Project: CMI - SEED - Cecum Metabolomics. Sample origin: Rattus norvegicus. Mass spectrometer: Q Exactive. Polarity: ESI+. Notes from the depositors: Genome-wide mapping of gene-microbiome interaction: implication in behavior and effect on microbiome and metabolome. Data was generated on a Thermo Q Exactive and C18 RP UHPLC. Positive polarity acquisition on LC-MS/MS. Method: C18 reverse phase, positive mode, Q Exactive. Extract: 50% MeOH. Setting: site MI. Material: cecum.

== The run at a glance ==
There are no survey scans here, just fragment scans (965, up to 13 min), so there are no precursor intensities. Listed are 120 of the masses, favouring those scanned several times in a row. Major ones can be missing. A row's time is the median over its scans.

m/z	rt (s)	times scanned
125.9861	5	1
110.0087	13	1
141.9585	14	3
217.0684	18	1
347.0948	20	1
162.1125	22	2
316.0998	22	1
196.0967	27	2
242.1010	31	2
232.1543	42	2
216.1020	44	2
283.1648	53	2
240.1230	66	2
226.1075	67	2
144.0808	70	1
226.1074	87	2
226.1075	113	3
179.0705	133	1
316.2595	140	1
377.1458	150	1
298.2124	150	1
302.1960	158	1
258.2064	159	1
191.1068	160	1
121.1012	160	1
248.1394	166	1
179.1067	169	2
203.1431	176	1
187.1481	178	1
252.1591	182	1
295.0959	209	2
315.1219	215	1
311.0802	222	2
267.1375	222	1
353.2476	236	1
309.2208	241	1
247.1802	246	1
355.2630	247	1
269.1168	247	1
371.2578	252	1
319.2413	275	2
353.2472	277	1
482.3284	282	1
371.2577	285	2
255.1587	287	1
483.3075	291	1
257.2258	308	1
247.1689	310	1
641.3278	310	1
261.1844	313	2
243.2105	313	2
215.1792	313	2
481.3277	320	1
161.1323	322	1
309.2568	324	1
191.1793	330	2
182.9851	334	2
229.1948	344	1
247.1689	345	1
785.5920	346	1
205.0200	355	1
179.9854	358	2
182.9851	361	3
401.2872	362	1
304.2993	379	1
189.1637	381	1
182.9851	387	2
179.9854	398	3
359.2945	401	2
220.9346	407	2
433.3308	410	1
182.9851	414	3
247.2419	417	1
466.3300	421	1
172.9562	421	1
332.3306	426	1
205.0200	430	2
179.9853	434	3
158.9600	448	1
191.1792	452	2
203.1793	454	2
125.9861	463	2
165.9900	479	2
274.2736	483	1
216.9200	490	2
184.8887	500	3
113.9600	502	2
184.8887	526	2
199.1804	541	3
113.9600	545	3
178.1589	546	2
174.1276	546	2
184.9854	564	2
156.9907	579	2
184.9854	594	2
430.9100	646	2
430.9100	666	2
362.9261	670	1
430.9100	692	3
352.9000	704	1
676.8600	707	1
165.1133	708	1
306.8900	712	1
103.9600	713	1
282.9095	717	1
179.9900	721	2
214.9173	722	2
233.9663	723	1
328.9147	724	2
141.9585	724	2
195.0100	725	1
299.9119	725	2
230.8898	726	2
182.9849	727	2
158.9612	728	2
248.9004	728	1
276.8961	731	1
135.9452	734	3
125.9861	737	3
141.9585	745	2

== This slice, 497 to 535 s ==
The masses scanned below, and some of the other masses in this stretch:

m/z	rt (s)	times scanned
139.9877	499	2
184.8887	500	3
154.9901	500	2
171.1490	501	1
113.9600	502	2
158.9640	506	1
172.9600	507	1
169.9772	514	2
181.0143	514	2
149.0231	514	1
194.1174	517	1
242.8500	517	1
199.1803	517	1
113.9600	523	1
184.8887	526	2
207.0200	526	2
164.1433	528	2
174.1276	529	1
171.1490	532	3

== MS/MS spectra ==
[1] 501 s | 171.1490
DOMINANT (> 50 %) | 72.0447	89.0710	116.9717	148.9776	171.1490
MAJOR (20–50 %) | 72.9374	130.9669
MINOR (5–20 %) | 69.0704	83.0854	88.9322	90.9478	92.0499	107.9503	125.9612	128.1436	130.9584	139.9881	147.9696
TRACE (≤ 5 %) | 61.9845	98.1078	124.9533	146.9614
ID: [M+H]+ of C9H18N2O; best candidate, uncertain: 3-Cyclohexyl-1,1-dimethylurea, CN(C)C(=O)NC1CCCCC1.
Peak assignments: 171.1490 C9H19N2O+ (precursor) | 128.1436 C8H18N+ loss of HNCO | 92.0499 C6H6N+ | 89.0710 C3H9N2O+ loss of C6H10 | 83.0854 C6H11+ loss of C3H8N2O | 72.0447 C3H6NO+ loss of C6H13N | 69.0704 C5H9+ loss of C4H10N2O
Chance of each structure for C9H18N2O [M+H]+: 3-Cyclohexyl-1,1-dimethylurea, CN(C)C(=O)NC1CCCCC1: 57% | something else: 43%

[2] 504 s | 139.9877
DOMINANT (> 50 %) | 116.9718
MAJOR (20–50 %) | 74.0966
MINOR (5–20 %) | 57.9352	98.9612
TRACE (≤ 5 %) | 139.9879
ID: Reads as inorganic or metal-containing ion. This scan alone may not settle the call.

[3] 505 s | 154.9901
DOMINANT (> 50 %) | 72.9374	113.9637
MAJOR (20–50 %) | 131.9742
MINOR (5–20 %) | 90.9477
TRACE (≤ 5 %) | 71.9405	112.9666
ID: Reads as inorganic or metal-containing ion.

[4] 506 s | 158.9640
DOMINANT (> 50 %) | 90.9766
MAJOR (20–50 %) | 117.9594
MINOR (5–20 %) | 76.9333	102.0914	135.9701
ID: Reads as salt cluster ion.

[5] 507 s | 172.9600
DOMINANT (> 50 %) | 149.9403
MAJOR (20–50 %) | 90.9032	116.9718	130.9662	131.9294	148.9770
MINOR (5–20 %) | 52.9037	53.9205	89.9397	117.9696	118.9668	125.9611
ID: Reads as inorganic or metal-containing ion.

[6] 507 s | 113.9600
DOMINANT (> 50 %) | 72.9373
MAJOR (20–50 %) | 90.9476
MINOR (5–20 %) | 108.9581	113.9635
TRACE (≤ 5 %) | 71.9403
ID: Reads as inorganic or metal-containing ion.

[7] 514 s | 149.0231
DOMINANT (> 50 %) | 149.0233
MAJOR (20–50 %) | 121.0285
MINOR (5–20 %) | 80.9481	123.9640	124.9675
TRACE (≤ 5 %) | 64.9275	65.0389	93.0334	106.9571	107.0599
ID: Ion formula C8H5O3+; adduct and structure open.

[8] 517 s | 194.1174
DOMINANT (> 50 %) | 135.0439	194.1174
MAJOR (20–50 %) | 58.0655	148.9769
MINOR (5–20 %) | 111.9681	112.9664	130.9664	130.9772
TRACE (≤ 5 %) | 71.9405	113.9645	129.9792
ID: C11H16NO2+; most likely C11H16NO2 as [M]+. No structure assigned.
Peak assignments: 194.1174 C11H16NO2+ (precursor) | 135.0439 C8H7O2+ loss of C3H9N | 58.0655 C3H8N+ loss of C8H8O2
Chance of each structure for C11H16NO2 [M]+: (4-carboxyphenyl)methyl-trimethylazanium, C[N+](C)(C)Cc1ccc(C(=O)O)cc1: 53% | something else: 47%

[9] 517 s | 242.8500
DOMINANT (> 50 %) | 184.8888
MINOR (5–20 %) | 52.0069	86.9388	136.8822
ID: Reads as inorganic or metal-containing ion.

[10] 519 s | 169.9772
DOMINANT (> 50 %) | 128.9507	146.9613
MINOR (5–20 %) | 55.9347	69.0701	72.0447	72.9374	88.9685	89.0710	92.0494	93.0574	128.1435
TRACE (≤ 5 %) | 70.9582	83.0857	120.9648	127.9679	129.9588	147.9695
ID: Reads as inorganic or metal-containing ion.

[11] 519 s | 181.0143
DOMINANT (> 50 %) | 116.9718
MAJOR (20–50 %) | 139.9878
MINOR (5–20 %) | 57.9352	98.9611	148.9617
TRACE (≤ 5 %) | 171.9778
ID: Reads as inorganic or metal-containing ion.

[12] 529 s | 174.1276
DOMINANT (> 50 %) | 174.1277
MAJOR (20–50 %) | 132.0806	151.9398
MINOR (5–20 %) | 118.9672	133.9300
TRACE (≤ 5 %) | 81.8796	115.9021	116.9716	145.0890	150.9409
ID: C12H16N+; most likely C12H15N as [M+H]+. No structure assigned.

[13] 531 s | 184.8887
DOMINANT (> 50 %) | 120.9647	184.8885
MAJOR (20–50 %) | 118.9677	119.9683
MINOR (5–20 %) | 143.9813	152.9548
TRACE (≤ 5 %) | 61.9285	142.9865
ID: Reads as inorganic or metal-containing ion.

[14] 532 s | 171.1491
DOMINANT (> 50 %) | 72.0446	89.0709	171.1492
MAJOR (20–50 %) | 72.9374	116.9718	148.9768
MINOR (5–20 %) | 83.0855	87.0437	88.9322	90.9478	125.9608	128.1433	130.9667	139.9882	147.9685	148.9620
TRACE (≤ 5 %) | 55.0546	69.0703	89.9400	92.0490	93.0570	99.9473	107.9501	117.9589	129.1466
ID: [M+H]+ of C9H18N2O; best candidate, uncertain: 3-Cyclohexyl-1,1-dimethylurea, CN(C)C(=O)NC1CCCCC1.
Peak assignments: 171.1492 C9H19N2O+ (precursor) | 128.1433 C8H18N+ loss of HNCO | 92.0490 C6H6N+ | 89.0709 C3H9N2O+ loss of C6H10 | 83.0855 C6H11+ loss of C3H8N2O | 72.0446 C3H6NO+ loss of C6H13N | 69.0703 C5H9+ loss of C4H10N2O
Chance of each structure for C9H18N2O [M+H]+: 3-Cyclohexyl-1,1-dimethylurea, CN(C)C(=O)NC1CCCCC1: 58% | something else: 42%

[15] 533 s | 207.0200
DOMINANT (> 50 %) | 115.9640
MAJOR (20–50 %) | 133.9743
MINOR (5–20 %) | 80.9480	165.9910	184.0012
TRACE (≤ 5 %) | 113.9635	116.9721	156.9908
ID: Reads as inorganic or metal-containing ion. This scan alone may not settle the call.

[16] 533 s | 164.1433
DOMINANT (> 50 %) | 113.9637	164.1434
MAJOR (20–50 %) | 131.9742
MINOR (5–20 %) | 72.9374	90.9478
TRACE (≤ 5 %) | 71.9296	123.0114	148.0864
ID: Reads as inorganic or metal-containing ion.

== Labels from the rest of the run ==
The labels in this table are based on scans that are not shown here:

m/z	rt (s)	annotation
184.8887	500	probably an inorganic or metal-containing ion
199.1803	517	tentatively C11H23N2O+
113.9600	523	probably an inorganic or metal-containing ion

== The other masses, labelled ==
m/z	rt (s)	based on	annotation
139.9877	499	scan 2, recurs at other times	probably an inorganic or metal-containing ion (perhaps background, or a peak's tail)
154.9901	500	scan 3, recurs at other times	probably an inorganic or metal-containing ion (perhaps background, or a peak's tail)
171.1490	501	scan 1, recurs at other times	tentatively 3-Cyclohexyl-1,1-dimethylurea, C9H18N2O [M+H]+ (perhaps background, or a peak's tail)
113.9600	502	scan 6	probably an inorganic or metal-containing ion
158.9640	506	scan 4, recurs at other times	probably a salt cluster ion (perhaps background, or a peak's tail)
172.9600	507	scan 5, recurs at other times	probably an inorganic or metal-containing ion (perhaps background, or a peak's tail)
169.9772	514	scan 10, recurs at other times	probably an inorganic or metal-containing ion (perhaps background, or a peak's tail)
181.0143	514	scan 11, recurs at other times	probably an inorganic or metal-containing ion (perhaps background, or a peak's tail)
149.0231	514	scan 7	probably C8H5O3+
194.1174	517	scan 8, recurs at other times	probably C11H16NO2 [M]+ (perhaps background, or a peak's tail)
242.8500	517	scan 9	probably an inorganic or metal-containing ion
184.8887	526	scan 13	probably an inorganic or metal-containing ion
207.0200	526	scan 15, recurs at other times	probably an inorganic or metal-containing ion (perhaps background, or a peak's tail)
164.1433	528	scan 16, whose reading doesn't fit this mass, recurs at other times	unassigned (perhaps background, or a peak's tail)
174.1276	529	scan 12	probably C12H15N [M+H]+
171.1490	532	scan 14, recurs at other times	tentatively 3-Cyclohexyl-1,1-dimethylurea, C9H18N2O [M+H]+ (perhaps background, or a peak's tail)